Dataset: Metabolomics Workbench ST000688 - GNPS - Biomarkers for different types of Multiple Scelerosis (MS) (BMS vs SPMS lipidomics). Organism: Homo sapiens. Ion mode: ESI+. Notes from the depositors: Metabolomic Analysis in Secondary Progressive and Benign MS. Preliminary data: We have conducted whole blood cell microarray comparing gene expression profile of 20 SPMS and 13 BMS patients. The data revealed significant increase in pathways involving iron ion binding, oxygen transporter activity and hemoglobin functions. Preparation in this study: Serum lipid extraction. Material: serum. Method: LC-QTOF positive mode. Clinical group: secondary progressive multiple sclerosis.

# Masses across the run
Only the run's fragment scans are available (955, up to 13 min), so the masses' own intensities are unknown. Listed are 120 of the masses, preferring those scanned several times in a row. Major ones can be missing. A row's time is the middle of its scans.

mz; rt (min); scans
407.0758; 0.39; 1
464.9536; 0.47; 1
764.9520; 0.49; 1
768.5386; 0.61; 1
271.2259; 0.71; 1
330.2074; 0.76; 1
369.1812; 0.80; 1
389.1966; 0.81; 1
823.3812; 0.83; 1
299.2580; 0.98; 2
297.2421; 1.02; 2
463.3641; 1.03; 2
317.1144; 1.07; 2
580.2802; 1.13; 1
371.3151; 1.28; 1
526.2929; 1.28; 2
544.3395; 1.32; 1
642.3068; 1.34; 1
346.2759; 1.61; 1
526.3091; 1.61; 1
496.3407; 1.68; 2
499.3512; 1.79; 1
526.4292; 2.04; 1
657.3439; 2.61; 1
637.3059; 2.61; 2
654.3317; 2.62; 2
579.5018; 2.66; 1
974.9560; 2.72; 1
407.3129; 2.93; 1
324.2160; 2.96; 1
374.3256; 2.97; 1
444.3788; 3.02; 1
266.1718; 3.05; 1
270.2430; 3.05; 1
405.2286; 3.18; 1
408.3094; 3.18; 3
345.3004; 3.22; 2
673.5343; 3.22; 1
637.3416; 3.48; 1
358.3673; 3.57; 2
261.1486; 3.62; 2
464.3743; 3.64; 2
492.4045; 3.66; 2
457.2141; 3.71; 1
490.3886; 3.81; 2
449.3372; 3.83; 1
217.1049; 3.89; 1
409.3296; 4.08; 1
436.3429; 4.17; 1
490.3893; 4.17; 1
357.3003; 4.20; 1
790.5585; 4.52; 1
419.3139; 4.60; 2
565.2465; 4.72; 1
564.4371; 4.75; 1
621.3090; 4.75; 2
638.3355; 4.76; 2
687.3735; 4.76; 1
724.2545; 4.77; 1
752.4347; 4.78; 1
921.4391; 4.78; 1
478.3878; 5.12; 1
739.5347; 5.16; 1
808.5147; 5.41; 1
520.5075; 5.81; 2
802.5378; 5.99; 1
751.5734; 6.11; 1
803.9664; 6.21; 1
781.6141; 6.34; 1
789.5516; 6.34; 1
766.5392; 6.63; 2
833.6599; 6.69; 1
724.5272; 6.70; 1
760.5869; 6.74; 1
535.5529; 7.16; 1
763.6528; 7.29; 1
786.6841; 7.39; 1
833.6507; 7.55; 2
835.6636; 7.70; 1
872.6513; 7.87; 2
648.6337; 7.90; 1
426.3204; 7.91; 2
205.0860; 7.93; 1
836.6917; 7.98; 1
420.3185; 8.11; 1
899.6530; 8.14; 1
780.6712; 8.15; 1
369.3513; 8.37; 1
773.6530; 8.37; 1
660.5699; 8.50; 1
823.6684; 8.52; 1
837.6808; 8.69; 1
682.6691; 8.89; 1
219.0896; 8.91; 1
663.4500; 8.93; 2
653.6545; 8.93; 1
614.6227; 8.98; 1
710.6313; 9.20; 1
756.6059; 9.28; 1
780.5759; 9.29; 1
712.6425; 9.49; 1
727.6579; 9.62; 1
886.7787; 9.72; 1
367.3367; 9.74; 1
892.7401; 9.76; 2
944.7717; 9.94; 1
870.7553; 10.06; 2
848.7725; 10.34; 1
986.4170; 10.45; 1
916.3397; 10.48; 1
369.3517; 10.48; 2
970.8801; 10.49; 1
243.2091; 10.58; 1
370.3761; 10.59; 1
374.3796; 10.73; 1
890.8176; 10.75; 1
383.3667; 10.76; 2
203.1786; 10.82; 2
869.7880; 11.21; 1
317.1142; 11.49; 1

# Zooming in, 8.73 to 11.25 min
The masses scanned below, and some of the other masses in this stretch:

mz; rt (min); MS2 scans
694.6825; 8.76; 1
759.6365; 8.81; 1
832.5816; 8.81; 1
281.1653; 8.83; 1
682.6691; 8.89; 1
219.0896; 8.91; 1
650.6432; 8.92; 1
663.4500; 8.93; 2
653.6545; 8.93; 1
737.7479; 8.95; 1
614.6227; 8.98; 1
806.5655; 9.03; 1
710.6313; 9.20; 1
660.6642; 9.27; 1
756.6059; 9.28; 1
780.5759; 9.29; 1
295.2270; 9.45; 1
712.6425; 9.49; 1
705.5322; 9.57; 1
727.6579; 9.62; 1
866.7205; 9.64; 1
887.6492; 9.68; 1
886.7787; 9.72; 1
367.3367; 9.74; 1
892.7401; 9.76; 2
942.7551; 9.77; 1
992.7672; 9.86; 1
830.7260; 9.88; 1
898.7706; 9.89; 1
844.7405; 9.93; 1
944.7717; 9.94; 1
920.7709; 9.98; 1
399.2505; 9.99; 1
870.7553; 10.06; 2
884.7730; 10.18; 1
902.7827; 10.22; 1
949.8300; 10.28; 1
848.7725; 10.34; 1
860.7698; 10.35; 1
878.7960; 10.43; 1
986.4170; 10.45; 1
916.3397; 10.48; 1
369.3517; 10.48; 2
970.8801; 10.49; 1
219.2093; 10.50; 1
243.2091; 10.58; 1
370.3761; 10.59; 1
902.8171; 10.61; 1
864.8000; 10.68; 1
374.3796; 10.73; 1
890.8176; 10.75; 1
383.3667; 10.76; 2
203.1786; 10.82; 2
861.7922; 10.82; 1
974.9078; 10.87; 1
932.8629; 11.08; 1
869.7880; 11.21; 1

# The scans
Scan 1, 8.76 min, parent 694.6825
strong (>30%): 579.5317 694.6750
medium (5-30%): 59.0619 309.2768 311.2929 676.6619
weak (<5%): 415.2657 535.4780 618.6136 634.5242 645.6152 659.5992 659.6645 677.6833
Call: Likely inorganic or metal-containing ion. A better scan would help confirm this. (p = 0.78)

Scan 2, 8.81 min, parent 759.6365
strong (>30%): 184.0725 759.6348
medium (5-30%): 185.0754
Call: Likely formula C43H87N2O6P ([M+H]+, ion C43H88N2O6P+). (p = 0.91). Likely class: Sphingolipids.
Peaks:
- 184.0725 C5H15NO4P+
- 759.6348 C43H88N2O6P+ (precursor)

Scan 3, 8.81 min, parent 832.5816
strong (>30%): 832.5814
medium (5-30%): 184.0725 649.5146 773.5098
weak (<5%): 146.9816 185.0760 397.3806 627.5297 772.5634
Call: Likely formula C46H84NO8P ([M+Na]+, ion C46H84NNaO8P+). (p = 0.79). Likely class: Glycerophospholipids.
Peaks:
- 146.9816 C2H5NaO4P+
- 773.5098 C43H75NaO8P+ (loss of C3H9N)
- 832.5814 C46H84NNaO8P+ (precursor)

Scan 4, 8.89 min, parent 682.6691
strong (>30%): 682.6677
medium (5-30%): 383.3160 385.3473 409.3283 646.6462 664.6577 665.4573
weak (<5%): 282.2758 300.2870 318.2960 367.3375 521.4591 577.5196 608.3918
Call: Likely formula C43H87NO4 ([M+H]+, ion C43H88NO4+).

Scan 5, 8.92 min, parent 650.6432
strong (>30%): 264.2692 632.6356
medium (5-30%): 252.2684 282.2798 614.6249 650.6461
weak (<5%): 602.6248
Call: Lipid: Cer 18:1;O2/24:0 (C42H83NO3, [M+H]+). Double-bond positions are not determined.
Peaks:
- 252.2684 C17H34N+
- 264.2692 C18H34N+
- 282.2798 C18H36NO+
- 614.6249 C42H80NO+ (loss of 2 H2O)
- 632.6356 C42H82NO2+ (loss of H2O)
- 650.6461 C42H84NO3+ (precursor)

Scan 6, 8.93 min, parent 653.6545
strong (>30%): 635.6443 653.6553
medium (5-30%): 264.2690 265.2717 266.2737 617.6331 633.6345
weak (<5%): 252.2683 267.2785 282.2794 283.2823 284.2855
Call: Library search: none. Ranked ion formulas (unconfirmed): C41H85N2O3+ 0.95. If right, neutral C41H84N2O3, [M+H]+. Under C41H85N2O3+: assigned product ions: 635.6443 C41H83N2O2+, 617.6331 C41H81N2O+, 282.2794 C18H36NO+, 264.2690 C18H34N+. Mass differences fit H2O to 635.6443.

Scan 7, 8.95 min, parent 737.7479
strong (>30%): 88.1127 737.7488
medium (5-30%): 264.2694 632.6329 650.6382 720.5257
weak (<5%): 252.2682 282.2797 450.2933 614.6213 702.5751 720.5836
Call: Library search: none. Ranked ion formulas (unconfirmed): C47H97N2O3+ 0.25. By mass alone: 88.1127 C5H14N+.

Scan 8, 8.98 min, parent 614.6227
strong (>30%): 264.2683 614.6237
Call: Comes out with scan 5, and the two masses fit one molecule, C42H83NO3, as [M+H]+ there and [M+H-2H2O]+ here. That would make the ion C42H80NO+.
Peaks:
- 264.2683 C18H34N+
- 614.6237 C42H80NO+ (precursor)

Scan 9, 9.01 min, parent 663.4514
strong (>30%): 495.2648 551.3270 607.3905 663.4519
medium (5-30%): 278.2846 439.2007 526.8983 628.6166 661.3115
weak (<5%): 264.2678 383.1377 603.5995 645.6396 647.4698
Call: Tentatively Tris(2,4-di-tert-butylphenyl)phosphate, CC(C)(C)c1ccc(OP(=O)(Oc2ccc(C(C)(C)C)cc2C(C)(C)C)Oc2ccc(C(C)(C)C)cc2C(C)(C)C)c(C(C)(C)C)c1 (C42H63O4P, [M+H]+). (p = 0.59). Likely class: Organic phosphoric acids and derivatives. A better scan would help confirm this.
Peaks:
- 383.1377 C22H24O4P+
- 439.2007 C26H32O4P+
- 495.2648 C30H40O4P+
- 551.3270 C34H48O4P+
- 607.3905 C38H56O4P+ (loss of C4H8)
- 663.4519 C42H64O4P+ (precursor)
Candidates for C42H63O4P [M+H]+, with the chance of each:
- Tris(2,4-di-tert-butylphenyl)phosphate, CC(C)(C)c1ccc(OP(=O)(Oc2ccc(C(C)(C)C)cc2C(C)(C)C)Oc2ccc(C(C)(C)C)cc2C(C)(C)C)c(C(C)(C)C)c1 0.59
- other 0.41

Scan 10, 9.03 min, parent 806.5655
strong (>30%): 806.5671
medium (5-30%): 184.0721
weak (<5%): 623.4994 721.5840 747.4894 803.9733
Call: Ion formula probably C44H82NNaO8P+. A better scan would help confirm this. (p = 0.71).
Peaks:
- 747.4894 C41H73NaO8P+ (loss of C3H9N)
- 806.5671 C44H82NNaO8P+ (precursor)

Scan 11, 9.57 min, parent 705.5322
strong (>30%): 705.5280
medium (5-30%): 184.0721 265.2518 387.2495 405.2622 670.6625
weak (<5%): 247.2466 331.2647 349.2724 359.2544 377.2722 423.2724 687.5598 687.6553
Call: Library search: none. Formula: undetermined.

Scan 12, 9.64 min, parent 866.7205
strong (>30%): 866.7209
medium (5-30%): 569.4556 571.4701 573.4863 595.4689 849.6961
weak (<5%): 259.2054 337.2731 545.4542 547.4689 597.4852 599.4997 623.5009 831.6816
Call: Lipid: TG 52:7 (C55H92O6, [M+NH4]+). Sum composition; the individual chains are not resolved.
Peaks:
- 259.2054 C18H27O+
- 337.2731 C21H37O3+
- 545.4542 C35H61O4+
- 547.4689 C35H63O4+
- 569.4556 C37H61O4+
- 571.4701 C37H63O4+
- 573.4863 C37H65O4+
- 595.4689 C39H63O4+
- 597.4852 C39H65O4+
- 599.4997 C39H67O4+
- 623.5009 C41H67O4+
- 831.6816 C55H91O5+ (loss of H2O + NH3)
- 849.6961 C55H93O6+ (loss of NH3)
- 866.7209 C55H96NO6+ (precursor)

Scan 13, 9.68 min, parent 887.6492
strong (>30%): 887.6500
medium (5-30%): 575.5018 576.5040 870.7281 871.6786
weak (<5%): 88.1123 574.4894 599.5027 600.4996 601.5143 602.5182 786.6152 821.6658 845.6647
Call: Comes out with scan 12, and the two masses fit one molecule, C55H92O6, as [M+NH4]+ there and [M+K]+ here. So this ion is probably C55H92KO6+.
Peaks:
- 575.5018 C37H67O4+
- 576.5040 C39H69K+•
- 599.5027 C39H67O4+
- 600.4996 C41H69K+•
- 602.5182 C41H71K+•
- 821.6658 C53H89O6+ (loss of C2H3K)
- 887.6500 C55H92KO6+ (precursor)

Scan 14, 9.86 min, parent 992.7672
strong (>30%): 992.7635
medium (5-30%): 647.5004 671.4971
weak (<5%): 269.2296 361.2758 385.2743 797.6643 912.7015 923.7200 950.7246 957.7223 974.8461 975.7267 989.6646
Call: Ion formula C65H102NO6+; adduct and structure open.

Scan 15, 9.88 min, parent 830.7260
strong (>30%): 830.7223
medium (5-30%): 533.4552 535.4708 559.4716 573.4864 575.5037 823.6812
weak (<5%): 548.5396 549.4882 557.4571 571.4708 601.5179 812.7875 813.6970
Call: Ion formula C52H96NO6+; adduct and structure open. (p = 0.99). Likely class: Glycerolipids.
Peaks:
- 533.4552 C34H61O4+
- 535.4708 C34H63O4+
- 548.5396 C36H70NO2+
- 549.4882 C35H65O4+
- 557.4571 C36H61O4+
- 559.4716 C36H63O4+
- 571.4708 C37H63O4+
- 573.4864 C37H65O4+
- 575.5037 C37H67O4+
- 601.5179 C39H69O4+
- 813.6970 C52H93O6+ (loss of NH3)
- 830.7223 C52H96NO6+ (precursor)

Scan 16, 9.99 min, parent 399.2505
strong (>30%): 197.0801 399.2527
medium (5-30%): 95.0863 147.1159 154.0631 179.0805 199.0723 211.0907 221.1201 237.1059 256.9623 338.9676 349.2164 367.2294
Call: Ion formula probably C25H35O4+. A better scan would help confirm this.

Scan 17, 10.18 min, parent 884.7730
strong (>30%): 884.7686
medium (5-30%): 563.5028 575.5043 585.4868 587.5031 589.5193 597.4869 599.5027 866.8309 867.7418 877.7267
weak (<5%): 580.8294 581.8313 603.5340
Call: triacylglycerol; TG 53:5; C56H98O6; [M+NH4]+. Only the total of carbons and double bonds is known.
Peaks:
- 563.5028 C36H67O4+
- 575.5043 C37H67O4+
- 585.4868 C38H65O4+
- 587.5031 C38H67O4+
- 589.5193 C38H69O4+
- 597.4869 C39H65O4+
- 599.5027 C39H67O4+
- 603.5340 C39H71O4+
- 867.7418 C56H99O6+ (loss of NH3)
- 884.7686 C56H102NO6+ (precursor)

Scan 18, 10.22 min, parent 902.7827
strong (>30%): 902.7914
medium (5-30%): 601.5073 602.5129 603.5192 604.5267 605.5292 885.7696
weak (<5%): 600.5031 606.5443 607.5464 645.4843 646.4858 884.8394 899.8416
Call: Ion formula probably C56H104NO7+. Another ion of the same compound would help confirm this. (p = 0.52).
Peaks:
- 601.5073 C38H67NO4+•
- 602.5129 C38H68NO4+
- 603.5192 C35H71O7+
- 606.5443 C38H72NO4+

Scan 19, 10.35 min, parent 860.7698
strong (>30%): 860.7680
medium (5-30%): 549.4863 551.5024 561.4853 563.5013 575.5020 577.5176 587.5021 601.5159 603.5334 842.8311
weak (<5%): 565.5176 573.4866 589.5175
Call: [M+NH4]+ of TG 51:3, C54H98O6 (rule-based lipid annotation).
Peaks:
- 549.4863 C35H65O4+
- 551.5024 C35H67O4+
- 561.4853 C36H65O4+
- 563.5013 C36H67O4+
- 565.5176 C36H69O4+
- 573.4866 C37H65O4+
- 575.5020 C37H67O4+
- 577.5176 C37H69O4+
- 587.5021 C38H67O4+
- 589.5175 C38H69O4+
- 601.5159 C39H69O4+
- 603.5334 C39H71O4+
- 860.7680 C54H102NO6+ (precursor)

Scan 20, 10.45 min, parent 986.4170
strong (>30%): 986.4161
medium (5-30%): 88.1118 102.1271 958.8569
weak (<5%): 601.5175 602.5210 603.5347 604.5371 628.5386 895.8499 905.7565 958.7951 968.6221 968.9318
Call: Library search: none. Formula: undetermined. By mass alone: 102.1271 C6H16N+, 88.1118 C5H14N+.

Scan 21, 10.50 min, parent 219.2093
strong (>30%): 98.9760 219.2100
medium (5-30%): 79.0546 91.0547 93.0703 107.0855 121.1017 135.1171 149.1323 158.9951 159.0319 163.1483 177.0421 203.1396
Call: Ion formula probably C16H27+. Some main peaks are unassigned, so the spectrum may be mixed.

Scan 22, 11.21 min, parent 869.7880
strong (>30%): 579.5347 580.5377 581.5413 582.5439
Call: Ion formula probably C55H106NaO5+. Another ion of the same compound would help confirm this.

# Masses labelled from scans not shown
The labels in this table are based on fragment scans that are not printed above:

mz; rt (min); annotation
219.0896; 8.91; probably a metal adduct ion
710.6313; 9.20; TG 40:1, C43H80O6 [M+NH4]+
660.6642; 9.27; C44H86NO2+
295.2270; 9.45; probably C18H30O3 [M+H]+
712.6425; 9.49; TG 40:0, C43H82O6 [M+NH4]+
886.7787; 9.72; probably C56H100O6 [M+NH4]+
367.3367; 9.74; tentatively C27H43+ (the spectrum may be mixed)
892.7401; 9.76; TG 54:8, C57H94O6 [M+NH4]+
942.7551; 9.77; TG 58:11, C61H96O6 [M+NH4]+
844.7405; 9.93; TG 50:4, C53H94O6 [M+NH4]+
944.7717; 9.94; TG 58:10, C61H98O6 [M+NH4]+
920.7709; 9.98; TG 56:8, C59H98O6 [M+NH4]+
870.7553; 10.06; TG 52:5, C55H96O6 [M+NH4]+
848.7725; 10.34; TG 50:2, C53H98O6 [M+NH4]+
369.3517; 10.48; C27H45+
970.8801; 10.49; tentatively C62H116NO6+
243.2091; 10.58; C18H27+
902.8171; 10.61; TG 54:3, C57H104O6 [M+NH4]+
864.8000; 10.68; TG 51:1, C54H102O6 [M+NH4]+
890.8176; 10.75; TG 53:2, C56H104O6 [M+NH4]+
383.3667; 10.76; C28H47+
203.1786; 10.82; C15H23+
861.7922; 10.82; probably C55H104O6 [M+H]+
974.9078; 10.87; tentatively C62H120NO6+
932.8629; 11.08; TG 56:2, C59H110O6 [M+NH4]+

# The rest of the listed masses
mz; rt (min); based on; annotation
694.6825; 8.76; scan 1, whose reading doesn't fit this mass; no label
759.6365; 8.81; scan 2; probably C43H87N2O6P [M+H]+
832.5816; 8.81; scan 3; probably C46H84NO8P [M+Na]+
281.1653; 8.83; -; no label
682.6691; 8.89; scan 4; probably C43H87NO4 [M+H]+
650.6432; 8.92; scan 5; Cer 18:1;O2/24:0, C42H83NO3 [M+H]+
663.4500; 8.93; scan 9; tentatively Tris(2,4-di-tert-butylphenyl)phosphate, C42H63O4P [M+H]+, usually a lab contaminant
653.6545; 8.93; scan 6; no label
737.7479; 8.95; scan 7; no label
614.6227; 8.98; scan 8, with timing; probably [M+H-2H2O]+ of the molecule that gives 650.6432 (Cer 18:1;O2/24:0)
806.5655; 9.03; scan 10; tentatively C44H82NNaO8P+
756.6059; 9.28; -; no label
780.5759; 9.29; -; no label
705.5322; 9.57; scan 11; no label
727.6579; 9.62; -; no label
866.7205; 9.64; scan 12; TG 52:7, C55H92O6 [M+NH4]+
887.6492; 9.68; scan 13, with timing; probably [M+K]+ of the molecule that gives 866.7205 (TG 52:7)
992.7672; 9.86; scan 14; probably C65H102NO6+
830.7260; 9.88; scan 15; C52H96NO6+
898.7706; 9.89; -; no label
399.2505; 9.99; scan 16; tentatively C25H35O4+
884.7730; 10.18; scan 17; TG 53:5, C56H98O6 [M+NH4]+
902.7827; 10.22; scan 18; tentatively C56H104NO7+
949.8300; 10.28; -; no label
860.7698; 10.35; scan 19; TG 51:3, C54H98O6 [M+NH4]+
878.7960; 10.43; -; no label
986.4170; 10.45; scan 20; no label
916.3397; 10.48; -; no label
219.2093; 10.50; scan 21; tentatively C16H27+ (the spectrum may be mixed)
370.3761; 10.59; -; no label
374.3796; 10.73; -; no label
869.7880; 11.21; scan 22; tentatively C55H106NaO5+

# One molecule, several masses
- At 8.92 min, 2 masses probably come from one molecule, Cer 18:1;O2/24:0 (C42H83NO3): 650.6432 [M+H]+ and 614.6227 [M+H-2H2O]+.
- At 9.64 min, 2 masses probably come from one molecule, TG 52:7 (C55H92O6): 866.7205 [M+NH4]+ and 887.6492 [M+K]+.